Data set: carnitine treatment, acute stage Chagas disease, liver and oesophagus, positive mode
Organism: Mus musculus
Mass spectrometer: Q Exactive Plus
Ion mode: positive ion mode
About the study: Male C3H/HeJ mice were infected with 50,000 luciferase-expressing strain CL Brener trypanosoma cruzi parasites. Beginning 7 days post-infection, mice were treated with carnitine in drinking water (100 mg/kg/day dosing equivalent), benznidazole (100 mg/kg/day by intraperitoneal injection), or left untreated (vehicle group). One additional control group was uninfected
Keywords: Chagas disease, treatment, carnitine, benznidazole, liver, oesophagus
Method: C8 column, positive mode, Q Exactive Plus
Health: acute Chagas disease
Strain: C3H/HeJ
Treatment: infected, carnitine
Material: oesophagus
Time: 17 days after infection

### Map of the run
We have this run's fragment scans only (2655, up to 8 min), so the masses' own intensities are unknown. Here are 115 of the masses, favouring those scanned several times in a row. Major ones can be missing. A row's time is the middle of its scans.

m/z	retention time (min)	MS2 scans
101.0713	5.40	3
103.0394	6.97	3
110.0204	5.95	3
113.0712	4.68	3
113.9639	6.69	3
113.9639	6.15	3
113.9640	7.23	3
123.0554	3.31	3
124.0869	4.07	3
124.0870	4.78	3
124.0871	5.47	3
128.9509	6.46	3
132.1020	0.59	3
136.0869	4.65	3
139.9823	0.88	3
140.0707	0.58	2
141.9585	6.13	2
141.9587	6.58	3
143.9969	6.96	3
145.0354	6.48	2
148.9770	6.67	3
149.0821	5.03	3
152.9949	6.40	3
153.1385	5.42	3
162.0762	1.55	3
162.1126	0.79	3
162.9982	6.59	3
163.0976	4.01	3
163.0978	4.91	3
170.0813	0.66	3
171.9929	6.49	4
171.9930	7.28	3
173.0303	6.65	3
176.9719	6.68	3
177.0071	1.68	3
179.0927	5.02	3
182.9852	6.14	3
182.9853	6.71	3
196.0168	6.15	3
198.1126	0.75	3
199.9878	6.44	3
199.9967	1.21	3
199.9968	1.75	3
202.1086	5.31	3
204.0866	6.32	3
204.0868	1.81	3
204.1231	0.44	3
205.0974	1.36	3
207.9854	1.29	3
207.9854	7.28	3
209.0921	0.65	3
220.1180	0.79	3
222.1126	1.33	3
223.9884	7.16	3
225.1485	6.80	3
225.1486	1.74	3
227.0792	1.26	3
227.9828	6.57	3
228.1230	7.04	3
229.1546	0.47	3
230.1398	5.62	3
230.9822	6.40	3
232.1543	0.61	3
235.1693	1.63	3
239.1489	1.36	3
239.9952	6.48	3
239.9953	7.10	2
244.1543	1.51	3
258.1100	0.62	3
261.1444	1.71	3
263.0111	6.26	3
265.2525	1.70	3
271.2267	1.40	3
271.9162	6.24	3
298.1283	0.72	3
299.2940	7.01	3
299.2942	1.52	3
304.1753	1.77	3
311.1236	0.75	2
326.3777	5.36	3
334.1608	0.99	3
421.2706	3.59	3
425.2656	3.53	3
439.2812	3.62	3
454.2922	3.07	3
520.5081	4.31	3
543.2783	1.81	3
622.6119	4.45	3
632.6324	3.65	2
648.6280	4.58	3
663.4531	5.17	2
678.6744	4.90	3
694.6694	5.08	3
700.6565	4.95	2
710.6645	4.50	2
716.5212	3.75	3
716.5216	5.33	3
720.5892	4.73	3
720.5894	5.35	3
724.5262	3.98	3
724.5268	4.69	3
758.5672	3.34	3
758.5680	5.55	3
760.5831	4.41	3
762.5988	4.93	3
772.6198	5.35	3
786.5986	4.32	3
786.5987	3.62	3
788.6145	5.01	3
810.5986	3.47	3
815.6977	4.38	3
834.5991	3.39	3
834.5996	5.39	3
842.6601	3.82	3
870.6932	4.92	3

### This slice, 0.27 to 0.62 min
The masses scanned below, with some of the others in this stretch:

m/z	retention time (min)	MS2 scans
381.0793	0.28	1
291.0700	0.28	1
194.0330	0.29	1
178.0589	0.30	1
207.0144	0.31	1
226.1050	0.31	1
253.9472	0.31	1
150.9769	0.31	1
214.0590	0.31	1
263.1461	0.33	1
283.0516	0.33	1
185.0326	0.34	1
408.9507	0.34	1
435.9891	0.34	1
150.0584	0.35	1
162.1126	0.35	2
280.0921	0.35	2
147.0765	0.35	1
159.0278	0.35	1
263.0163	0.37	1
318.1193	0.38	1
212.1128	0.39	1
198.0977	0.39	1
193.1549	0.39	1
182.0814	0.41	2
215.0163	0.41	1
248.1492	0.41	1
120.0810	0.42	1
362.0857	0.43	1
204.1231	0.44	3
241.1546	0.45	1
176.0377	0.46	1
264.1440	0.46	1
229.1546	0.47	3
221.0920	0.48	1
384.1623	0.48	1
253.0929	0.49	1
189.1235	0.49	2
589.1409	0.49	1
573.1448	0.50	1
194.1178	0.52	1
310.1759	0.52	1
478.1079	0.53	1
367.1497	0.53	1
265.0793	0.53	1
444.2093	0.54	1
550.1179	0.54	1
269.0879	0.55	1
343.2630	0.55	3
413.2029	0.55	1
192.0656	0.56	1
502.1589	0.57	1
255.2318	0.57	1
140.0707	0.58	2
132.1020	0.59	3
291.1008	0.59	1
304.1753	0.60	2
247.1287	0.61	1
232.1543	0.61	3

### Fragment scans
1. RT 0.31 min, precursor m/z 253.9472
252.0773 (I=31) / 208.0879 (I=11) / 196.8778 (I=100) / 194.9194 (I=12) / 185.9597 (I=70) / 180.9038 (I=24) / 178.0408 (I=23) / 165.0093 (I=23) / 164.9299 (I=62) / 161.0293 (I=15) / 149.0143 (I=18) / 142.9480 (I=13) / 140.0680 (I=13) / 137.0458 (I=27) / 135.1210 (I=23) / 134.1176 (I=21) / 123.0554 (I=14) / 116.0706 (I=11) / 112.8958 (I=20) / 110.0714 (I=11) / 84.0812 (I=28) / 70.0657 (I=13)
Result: No formula scored well. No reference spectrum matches.

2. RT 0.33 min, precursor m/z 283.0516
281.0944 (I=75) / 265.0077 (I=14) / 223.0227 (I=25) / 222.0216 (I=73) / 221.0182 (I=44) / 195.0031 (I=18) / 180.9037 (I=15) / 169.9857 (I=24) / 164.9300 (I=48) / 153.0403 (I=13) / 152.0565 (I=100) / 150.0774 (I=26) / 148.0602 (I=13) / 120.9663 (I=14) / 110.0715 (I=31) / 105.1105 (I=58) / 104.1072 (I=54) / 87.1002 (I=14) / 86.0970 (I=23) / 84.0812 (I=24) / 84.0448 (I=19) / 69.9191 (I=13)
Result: Low-mass fragments fit 110.0715 C5H8N3+, 84.0448 C4H6NO+. No formula scored well. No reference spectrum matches.

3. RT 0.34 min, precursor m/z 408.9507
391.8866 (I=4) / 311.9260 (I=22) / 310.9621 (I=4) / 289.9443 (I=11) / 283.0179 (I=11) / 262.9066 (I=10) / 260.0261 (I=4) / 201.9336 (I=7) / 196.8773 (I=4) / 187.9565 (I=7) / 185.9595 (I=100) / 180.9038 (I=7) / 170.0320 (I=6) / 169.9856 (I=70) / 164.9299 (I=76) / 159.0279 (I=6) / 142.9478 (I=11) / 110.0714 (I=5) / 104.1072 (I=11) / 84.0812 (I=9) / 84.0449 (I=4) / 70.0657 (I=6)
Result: Reads as inorganic or metal-containing ion. Estimated probability 0.80.

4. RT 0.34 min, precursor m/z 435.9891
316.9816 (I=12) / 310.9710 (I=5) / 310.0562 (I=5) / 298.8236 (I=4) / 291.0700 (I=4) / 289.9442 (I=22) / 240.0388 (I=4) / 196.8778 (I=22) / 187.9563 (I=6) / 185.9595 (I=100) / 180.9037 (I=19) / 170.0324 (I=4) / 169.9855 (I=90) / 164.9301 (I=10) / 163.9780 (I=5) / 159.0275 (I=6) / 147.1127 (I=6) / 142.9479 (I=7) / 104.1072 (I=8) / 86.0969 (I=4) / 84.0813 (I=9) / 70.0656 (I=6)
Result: Reads as inorganic or metal-containing ion. Estimated probability 0.80.

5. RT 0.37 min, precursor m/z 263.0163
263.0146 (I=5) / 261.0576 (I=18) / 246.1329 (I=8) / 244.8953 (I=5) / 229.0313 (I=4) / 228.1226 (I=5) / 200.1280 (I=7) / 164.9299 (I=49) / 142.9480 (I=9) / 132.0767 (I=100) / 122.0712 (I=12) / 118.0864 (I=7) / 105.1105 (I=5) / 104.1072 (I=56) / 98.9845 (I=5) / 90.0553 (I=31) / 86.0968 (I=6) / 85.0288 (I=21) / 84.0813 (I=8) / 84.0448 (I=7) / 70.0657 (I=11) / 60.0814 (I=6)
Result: Low-mass fragments fit 85.0288 C4H5O2+, 84.0448 C4H6NO+, 60.0814 C3H10N+. No formula scored well. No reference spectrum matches.

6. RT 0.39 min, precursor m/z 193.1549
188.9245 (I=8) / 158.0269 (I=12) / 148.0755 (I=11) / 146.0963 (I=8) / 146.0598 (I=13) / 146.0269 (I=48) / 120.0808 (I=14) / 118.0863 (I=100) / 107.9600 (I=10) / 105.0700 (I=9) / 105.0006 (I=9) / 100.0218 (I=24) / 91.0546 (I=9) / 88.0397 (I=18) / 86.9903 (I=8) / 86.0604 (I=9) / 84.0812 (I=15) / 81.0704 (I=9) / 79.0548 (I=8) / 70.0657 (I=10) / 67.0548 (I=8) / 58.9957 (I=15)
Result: Low-mass fragments fit 118.0863 C5H12NO2+. No formula scored well. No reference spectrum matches.

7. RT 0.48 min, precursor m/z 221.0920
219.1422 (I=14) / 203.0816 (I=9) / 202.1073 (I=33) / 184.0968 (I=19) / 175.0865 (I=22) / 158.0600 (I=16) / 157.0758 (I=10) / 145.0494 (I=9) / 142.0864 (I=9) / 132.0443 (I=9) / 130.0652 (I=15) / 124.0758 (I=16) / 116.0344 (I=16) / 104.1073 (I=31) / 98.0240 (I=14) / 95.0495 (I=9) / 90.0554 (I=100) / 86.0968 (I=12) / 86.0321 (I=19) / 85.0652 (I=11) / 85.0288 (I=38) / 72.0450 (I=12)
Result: Tentative composition C11H13N2O3+. Estimated probability 0.79.
Peak assignments:
  72.0450 = C3H6NO+ (C8H7NO2 lost)
  85.0288 = C4H5O2+ (C7H8N2O lost)
  85.0652 = C5H9O+ (C6H4N2O2 lost)
  90.0554 = C3H8NO2+ (C8H5NO lost)
  95.0495 = C6H7O+ (C5H6N2O2 lost)
  98.0240 = C4H4NO2+ (C7H9NO lost)
  116.0344 = C4H6NO3+ (C7H7N lost)
  124.0758 = C7H10NO+ (C4H3NO2 lost)
  130.0652 = C9H8N+ (C2H5NO3 lost)
  132.0443 = C8H6NO+ (C3H7NO2 lost)
  157.0758 = C10H9N2+ (CH2O2 + H2O lost)
  158.0600 = C10H8NO+ (CH5NO2 lost)
  175.0865 = C10H11N2O+ (CH2O2 lost)
  203.0816 = C11H11N2O2+ (H2O lost)

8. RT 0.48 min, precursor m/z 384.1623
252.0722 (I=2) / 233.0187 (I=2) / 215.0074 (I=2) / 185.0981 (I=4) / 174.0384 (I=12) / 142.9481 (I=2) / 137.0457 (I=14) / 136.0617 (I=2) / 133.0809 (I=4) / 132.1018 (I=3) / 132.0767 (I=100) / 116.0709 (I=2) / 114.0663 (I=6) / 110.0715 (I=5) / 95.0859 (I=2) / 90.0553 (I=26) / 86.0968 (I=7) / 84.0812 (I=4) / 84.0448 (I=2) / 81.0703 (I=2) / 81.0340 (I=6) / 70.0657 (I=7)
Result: Low-mass fragments fit 114.0663 C4H8N3O+, 110.0715 C5H8N3+, 90.0553 C3H8NO2+, 86.0968 C5H12N+, 81.0340 C5H5O+, 70.0657 C4H8N+. No formula scored well. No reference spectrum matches.

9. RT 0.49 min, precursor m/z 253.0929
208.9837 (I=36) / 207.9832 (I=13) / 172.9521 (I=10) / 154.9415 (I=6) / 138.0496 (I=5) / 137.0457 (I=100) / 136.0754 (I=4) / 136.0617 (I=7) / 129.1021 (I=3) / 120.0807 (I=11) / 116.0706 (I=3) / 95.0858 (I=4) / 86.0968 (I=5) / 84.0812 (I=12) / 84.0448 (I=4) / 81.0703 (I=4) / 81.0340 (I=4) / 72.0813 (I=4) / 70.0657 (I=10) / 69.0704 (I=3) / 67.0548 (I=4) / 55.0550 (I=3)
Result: Tentatively Deoxyinosine, O=c1[nH]cnc2c1ncn2C1CC(O)C(CO)O1 or a related isomer (C10H12N4O4, [M+H]+). Estimated probability 0.62.
Structure candidates for C10H12N4O4 [M+H]+, most likely first:
  0.12 Deoxyinosine, O=c1[nH]cnc2c1ncn2C1CC(O)C(CO)O1
  0.88 other
Peak assignments:
  70.0657 = C4H8N+ (C6H5N3O4 lost)
  81.0340 = C5H5O+ (C5H8N4O3 lost)
  81.0703 = C6H9+ (C4H4N4O4 lost)
  84.0448 = C4H6NO+ (C6H7N3O3 lost)
  84.0812 = C5H10N+ (C5H3N3O4 lost)
  95.0858 = C7H11+ (C3H2N4O4 lost)
  120.0807 = C8H10N+ (C2H3N3O4 lost)
  136.0754 = C8H10NO+ (C2H3N3O3 lost)
  137.0457 = C5H5N4O+ (C5H8O3 lost)

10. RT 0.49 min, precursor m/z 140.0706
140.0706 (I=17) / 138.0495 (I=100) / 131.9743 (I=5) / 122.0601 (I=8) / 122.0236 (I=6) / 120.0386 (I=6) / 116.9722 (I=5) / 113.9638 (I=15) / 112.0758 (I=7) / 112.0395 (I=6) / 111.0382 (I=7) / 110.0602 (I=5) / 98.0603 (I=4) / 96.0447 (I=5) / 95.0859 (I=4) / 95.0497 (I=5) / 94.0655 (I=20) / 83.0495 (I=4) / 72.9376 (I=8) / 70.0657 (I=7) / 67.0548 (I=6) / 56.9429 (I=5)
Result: Tentative composition C7H10NO2+. A better scan would help confirm this.

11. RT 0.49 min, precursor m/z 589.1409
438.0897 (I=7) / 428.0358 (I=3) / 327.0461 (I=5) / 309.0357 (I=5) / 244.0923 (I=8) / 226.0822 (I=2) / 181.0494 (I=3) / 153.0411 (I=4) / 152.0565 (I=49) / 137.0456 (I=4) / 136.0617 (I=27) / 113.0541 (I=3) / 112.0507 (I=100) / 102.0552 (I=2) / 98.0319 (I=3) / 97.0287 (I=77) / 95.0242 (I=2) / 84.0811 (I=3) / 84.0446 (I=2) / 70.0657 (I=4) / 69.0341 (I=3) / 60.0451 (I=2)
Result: Tentatively Nc1ccn(C2OC(COP(=O)(O)OC3C(CO)OC(n4cnc5c(=O)[nH]c(N)nc54)C3O)C(O)C2O)c(=O)n1 or a related isomer (C19H25N8O12P, [M+H]+). Estimated probability 0.52. Likely class: Pyrimidine nucleotides.
Structure candidates for C19H25N8O12P [M+H]+, most likely first:
  0.16 Nc1ccn(C2OC(COP(=O)(O)OC3C(CO)OC(n4cnc5c(=O)[nH]c(N)nc54)C3O)C(O)C2O)c(=O)n1
  0.06 Nc1ccn(C2OC(CO)C(OP(=O)(O)OCC3OC(n4cnc5c(=O)[nH]c(N)nc54)C(O)C3O)C2O)c(=O)n1
  0.03 N=c1ccn(C2OC(CO)C(O)C2OP(=O)(O)OCC2OC(n3cnc4c(O)nc(=N)[nH]c43)C(O)C2O)c(O)n1
  0.75 other
Peak assignments:
  70.0657 = C4H8N+
  97.0287 = C5H5O2+
  112.0507 = C4H6N3O+
  153.0411 = C5H5N4O2+

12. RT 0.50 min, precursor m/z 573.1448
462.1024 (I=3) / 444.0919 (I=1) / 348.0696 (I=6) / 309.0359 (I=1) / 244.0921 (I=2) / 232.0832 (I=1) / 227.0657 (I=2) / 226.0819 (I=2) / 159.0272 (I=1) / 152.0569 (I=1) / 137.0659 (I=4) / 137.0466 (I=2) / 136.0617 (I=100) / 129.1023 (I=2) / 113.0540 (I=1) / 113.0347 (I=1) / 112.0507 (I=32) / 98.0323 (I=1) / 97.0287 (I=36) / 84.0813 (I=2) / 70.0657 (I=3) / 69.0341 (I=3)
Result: Tentatively Nc1ccn(C2OC(CO)C(O)C2OP(=O)(O)OCC2OC(n3cnc4c(N)ncnc43)C(O)C2O)c(=O)n1 or a related isomer (C19H25N8O11P, [M+H]+). Estimated probability 0.53. Likely class: Pyrimidine nucleotides.
Peak assignments:
  97.0287 = C5H5O2+
  112.0507 = C4H6N3O+

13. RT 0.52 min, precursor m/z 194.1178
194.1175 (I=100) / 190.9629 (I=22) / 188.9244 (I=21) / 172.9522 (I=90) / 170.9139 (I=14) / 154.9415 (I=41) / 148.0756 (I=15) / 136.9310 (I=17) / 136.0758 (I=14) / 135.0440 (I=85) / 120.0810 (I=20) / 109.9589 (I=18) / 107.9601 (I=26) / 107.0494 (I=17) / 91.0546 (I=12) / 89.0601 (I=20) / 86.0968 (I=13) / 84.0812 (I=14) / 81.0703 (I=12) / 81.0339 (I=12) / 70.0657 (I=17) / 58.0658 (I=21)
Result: Ion C11H16NO2+, likely [M+H]+ of C11H15NO2; structure open. Estimated probability 0.81.
Peak assignments:
  58.0658 = C3H8N+ (C8H8O2 lost)
  70.0657 = C4H8N+ (C7H8O2 lost)
  81.0339 = C5H5O+ (C6H11NO lost)
  81.0703 = C6H9+ (C5H7NO2 lost)
  84.0812 = C5H10N+ (C6H6O2 lost)
  86.0968 = C5H12N+ (C6H4O2 lost)
  91.0546 = C7H7+ (C4H9NO2 lost)
  107.0494 = C7H7O+ (C4H9NO lost)
  120.0810 = C8H10N+ (C3H6O2 lost)
  135.0440 = C8H7O2+ (C3H9N lost)
  136.0758 = C8H10NO+ (C3H6O lost)
  148.0756 = C9H10NO+ (C2H6O lost)
  194.1175 = C11H16NO2+ precursor

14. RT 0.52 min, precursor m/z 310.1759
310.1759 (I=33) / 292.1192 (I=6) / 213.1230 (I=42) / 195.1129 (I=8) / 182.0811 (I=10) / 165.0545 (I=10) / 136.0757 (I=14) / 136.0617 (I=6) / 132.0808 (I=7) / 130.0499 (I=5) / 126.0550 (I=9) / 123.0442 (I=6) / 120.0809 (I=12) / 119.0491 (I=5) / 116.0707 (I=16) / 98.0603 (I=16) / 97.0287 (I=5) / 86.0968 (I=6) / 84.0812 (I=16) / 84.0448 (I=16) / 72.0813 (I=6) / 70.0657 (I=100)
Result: Tentatively Pro-Pro-Pro, O=C(O)C1CCCN1C(=O)C1CCCN1C(=O)C1CCCN1 or a related isomer (C15H23N3O4, [M+H]+). Estimated probability 0.65.
Peak assignments:
  70.0657 = C4H8N+
  72.0813 = C4H10N+
  84.0448 = C4H6NO+
  84.0812 = C5H10N+
  86.0968 = C5H12N+
  97.0287 = C5H5O2+
  98.0603 = C5H8NO+
  116.0707 = C5H10NO2+ (C10H14N2O2 lost)
  119.0491 = C8H7O+ (C7H17N3O3 lost)
  120.0809 = C8H10N+ (C7H14N2O4 lost)
  123.0442 = C7H7O2+ (C8H17N3O2 lost)
  126.0550 = C6H8NO2+ (C9H16N2O2 lost)
  130.0499 = C5H8NO3+ (C10H16N2O lost)
  132.0808 = C9H10N+ (C6H14N2O4 lost)
  136.0757 = C8H10NO+ (C7H14N2O3 lost)
  165.0545 = C9H9O3+ (C6H15N3O lost)
  182.0811 = C9H12NO3+ (C6H12N2O lost)
  195.1129 = C10H15N2O2+ (C5H9NO2 lost)
  213.1230 = C10H17N2O3+ (C5H7NO lost)
  310.1759 = C15H24N3O4+ precursor

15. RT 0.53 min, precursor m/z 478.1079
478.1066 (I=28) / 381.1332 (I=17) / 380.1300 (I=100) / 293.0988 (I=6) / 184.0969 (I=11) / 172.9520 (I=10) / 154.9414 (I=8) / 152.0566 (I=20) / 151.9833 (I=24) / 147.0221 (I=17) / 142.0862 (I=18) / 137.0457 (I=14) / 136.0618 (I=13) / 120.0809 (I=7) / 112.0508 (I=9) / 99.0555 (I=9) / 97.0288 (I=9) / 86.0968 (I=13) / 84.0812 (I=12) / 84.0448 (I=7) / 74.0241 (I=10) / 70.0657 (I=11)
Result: Low-mass fragments fit 120.0809 C8H10N+, 112.0508 C4H6N3O+, 99.0555 C4H7N2O+, 97.0288 C5H5O2+, 86.0968 C5H12N+, 84.0812 C5H10N+, 84.0448 C4H6NO+, 74.0241 C2H4NO2+, 70.0657 C4H8N+. No formula scored well. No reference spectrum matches.

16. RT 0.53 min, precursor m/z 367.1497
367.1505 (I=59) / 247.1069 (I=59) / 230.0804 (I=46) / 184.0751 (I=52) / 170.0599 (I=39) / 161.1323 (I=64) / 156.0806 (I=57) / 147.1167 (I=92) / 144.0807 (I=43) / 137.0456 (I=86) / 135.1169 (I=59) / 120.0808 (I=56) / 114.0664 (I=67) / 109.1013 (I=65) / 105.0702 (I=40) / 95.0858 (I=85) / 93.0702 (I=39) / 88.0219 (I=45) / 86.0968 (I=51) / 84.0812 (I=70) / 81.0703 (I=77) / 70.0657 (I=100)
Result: Low-mass fragments fit 161.1323 C12H17+, 156.0806 C11H10N+, 147.1167 C11H15+, 144.0807 C10H10N+, 135.1169 C10H15+, 120.0808 C8H10N+, 114.0664 C4H8N3O+, 109.1013 C8H13+, 105.0702 C8H9+, 95.0858 C7H11+, 93.0702 C7H9+, 86.0968 C5H12N+, 84.0812 C5H10N+, 81.0703 C6H9+, 70.0657 C4H8N+. No formula scored well. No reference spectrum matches.

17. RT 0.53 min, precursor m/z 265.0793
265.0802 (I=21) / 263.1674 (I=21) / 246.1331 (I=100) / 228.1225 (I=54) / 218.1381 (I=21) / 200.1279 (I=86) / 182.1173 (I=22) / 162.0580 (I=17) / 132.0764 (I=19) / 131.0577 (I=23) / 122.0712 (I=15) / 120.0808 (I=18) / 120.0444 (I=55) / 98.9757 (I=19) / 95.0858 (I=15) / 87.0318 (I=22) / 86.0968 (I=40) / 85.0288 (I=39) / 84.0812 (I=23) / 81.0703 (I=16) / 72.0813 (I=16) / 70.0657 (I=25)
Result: Tentative composition C10H14N2NaO5+. The call may need more than this one scan. Some main peaks are unassigned, so the spectrum may be mixed.

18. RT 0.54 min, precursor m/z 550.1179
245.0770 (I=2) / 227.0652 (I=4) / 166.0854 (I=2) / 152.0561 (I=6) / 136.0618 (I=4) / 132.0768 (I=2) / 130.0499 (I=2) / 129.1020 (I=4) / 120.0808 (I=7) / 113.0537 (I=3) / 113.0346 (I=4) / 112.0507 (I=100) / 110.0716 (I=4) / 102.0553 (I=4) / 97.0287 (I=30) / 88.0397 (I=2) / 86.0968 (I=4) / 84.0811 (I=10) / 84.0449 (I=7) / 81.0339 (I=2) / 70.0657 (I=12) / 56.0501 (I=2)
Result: Low-mass fragments fit 120.0808 C8H10N+, 112.0507 C4H6N3O+, 97.0287 C5H5O2+, 84.0811 C5H10N+, 84.0449 C4H6NO+, 70.0657 C4H8N+. No formula scored well. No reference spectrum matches.

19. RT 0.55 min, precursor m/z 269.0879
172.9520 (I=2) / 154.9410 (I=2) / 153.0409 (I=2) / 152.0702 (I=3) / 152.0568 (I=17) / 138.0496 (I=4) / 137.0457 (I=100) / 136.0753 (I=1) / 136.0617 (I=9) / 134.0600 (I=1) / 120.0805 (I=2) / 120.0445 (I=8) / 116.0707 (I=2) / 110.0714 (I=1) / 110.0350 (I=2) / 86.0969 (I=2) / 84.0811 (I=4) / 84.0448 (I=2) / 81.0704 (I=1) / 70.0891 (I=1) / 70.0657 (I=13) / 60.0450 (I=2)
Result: Tentatively Inosine, O=c1nc[nH]c2c1ncn2C1OC(CO)C(O)C1O (C10H12N4O5, [M+H]+). Estimated probability 0.68. Likely class: Purine nucleosides.
Structure candidates for C10H12N4O5 [M+H]+, most likely first:
  0.68 Inosine, O=c1nc[nH]c2c1ncn2C1OC(CO)C(O)C1O
  0.04 Allopurinol riboside, OCC1OC(n2ncc3c(O)ncnc32)C(O)C1O
  0.28 other
Peak assignments:
  70.0657 = C4H8N+ (C6H5N3O5 lost)
  120.0445 = C7H6NO+ (C3H7N3O4 lost)
  136.0617 = C4H10NO4+ (C6H3N3O lost)
  137.0457 = C5H5N4O+ (C5H8O4 lost)

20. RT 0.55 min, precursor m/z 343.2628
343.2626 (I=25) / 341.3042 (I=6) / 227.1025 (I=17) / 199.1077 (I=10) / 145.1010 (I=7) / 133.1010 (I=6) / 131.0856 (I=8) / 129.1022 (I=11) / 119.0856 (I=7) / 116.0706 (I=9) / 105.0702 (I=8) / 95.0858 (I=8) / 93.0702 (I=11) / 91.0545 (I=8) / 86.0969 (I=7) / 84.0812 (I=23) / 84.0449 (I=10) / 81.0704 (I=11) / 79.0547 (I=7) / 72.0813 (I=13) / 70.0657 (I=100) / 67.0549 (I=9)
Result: Low-mass fragments fit 145.1010 C11H13+, 133.1010 C10H13+, 131.0856 C10H11+, 119.0856 C9H11+, 116.0706 C5H10NO2+, 105.0702 C8H9+, 95.0858 C7H11+, 93.0702 C7H9+, 91.0545 C7H7+, 86.0969 C5H12N+, 84.0812 C5H10N+, 84.0449 C4H6NO+, 81.0704 C6H9+, 79.0547 C6H7+, 72.0813 C4H10N+, 70.0657 C4H8N+, 67.0549 C5H7+. No formula scored well. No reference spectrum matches.

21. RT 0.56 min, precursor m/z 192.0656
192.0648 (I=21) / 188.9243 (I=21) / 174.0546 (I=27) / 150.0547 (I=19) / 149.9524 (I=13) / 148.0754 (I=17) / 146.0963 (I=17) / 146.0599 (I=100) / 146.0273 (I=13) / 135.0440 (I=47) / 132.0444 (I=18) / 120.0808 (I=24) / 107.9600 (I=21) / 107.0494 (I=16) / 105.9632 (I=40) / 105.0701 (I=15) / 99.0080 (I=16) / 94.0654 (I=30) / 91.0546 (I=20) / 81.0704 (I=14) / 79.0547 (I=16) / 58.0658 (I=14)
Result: Tentatively 4-anilino-4-oxobut-2-enoic acid, O=C(O)C=CC(=O)Nc1ccccc1 (C10H9NO3, [M+H]+). Estimated probability 0.69.
Structure candidates for C10H9NO3 [M+H]+, most likely first:
  0.69 4-anilino-4-oxobut-2-enoic acid, O=C(O)C=CC(=O)Nc1ccccc1
  0.31 other
Peak assignments:
  79.0547 = C6H7+ (C4H3NO3 lost)
  91.0546 = C7H7+ (C3H3NO3 lost)
  94.0654 = C6H8N+ (C4H2O3 lost)
  99.0080 = C4H3O3+ (C6H7N lost)
  105.0701 = C8H9+ (C2HNO3 lost)
  107.0494 = C7H7O+ (C3H3NO2 lost)
  120.0808 = C8H10N+ (C2O3 lost)
  132.0444 = C8H6NO+ (C2H4O2 lost)
  135.0440 = C8H7O2+ (C2H3NO lost)
  146.0599 = C9H8NO+ (CH2O2 lost)
  148.0754 = C9H10NO+ (CO2 lost)
  150.0547 = C8H8NO2+ (C2H2O lost)
  174.0546 = C10H8NO2+ (H2O lost)
  192.0648 = C10H10NO3+ precursor

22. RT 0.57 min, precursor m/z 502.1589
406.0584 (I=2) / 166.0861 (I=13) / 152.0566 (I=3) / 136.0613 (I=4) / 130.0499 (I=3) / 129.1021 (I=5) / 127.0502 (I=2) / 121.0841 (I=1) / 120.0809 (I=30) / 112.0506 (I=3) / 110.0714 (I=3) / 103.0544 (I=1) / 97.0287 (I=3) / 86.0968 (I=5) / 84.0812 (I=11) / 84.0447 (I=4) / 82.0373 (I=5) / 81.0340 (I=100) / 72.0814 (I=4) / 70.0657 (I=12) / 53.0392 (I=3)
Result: Low-mass fragments fit 120.0809 C8H10N+, 84.0812 C5H10N+, 81.0340 C5H5O+, 70.0657 C4H8N+. No formula scored well. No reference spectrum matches.

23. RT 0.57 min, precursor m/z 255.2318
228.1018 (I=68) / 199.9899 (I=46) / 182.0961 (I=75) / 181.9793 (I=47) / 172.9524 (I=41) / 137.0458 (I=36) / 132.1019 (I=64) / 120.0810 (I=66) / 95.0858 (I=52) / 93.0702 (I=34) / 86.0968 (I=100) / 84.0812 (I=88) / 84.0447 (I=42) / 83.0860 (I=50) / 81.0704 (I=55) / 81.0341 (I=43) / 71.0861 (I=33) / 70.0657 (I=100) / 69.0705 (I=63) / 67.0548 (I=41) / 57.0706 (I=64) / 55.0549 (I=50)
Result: Low-mass fragments fit 95.0858 C7H11+, 83.0860 C6H11+, 81.0704 C6H9+, 71.0861 C5H11+, 69.0705 C5H9+, 67.0548 C5H7+, 57.0706 C4H9+, 55.0549 C4H7+. No formula scored well. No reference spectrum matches.

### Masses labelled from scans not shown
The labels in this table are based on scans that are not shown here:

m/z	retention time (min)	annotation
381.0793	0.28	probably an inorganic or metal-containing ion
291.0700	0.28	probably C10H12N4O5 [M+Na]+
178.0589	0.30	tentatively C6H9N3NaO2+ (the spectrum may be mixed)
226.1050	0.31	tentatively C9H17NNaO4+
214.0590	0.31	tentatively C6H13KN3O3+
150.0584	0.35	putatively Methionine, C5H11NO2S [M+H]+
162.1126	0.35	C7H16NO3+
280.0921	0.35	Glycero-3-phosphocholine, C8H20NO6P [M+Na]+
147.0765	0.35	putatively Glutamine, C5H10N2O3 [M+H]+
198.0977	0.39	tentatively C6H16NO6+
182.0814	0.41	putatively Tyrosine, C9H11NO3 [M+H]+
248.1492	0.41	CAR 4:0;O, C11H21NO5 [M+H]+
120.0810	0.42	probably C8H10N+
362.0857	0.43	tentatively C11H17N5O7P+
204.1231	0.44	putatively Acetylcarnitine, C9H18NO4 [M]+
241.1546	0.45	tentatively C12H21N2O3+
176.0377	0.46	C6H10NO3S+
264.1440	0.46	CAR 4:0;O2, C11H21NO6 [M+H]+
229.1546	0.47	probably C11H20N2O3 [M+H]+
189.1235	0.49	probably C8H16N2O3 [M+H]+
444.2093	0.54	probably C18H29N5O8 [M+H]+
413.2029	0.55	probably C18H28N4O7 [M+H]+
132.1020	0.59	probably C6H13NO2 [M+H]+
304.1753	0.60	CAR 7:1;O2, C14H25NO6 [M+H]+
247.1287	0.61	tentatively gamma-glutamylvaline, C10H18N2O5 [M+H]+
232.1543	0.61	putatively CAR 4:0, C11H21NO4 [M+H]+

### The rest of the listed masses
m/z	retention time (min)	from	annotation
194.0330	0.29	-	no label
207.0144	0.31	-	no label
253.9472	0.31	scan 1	no label
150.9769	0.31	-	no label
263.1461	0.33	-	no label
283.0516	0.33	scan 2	no label
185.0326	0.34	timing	probably [M+K]+ of the molecule that gives 147.0765 (putatively Glutamine)
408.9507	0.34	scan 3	probably an inorganic or metal-containing ion
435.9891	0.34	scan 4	probably an inorganic or metal-containing ion
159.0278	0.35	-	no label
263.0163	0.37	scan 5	no label
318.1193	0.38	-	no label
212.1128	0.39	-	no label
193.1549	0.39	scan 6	no label
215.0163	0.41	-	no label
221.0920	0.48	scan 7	tentatively C11H13N2O3+
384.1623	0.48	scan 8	no label
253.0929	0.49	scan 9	tentatively Deoxyinosine or an isomer, C10H12N4O4 [M+H]+
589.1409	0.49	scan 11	tentatively Nc1ccn(C2OC(COP(=O)(O)OC3C(CO)OC(n4cnc5c(=O)[nH]c(N)nc54)C3O)C(O)C2O)c(=O)n1 or an isomer, C19H25N8O12P [M+H]+
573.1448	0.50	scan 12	tentatively Nc1ccn(C2OC(CO)C(O)C2OP(=O)(O)OCC2OC(n3cnc4c(N)ncnc43)C(O)C2O)c(=O)n1 or an isomer, C19H25N8O11P [M+H]+
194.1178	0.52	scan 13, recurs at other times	probably C11H15NO2 [M+H]+ (perhaps background, or a peak's tail)
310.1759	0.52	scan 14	tentatively Pro-Pro-Pro or an isomer, C15H23N3O4 [M+H]+
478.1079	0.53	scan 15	no label
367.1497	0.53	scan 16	no label
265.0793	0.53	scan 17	tentatively C10H14N2NaO5+ (the spectrum may be mixed)
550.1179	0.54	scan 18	no label
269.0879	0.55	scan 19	tentatively Inosine, C10H12N4O5 [M+H]+
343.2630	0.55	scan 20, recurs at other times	no label (perhaps background, or a peak's tail)
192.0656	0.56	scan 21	tentatively 4-anilino-4-oxobut-2-enoic acid, C10H9NO3 [M+H]+
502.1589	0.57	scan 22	no label
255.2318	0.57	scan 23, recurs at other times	no label (perhaps background, or a peak's tail)
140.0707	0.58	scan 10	tentatively C7H10NO2+
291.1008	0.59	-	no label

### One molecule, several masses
- At 0.35 min, 2 masses probably come from one molecule, putatively Glutamine (C5H10N2O3): 147.0765 [M+H]+ and 185.0326 [M+K]+.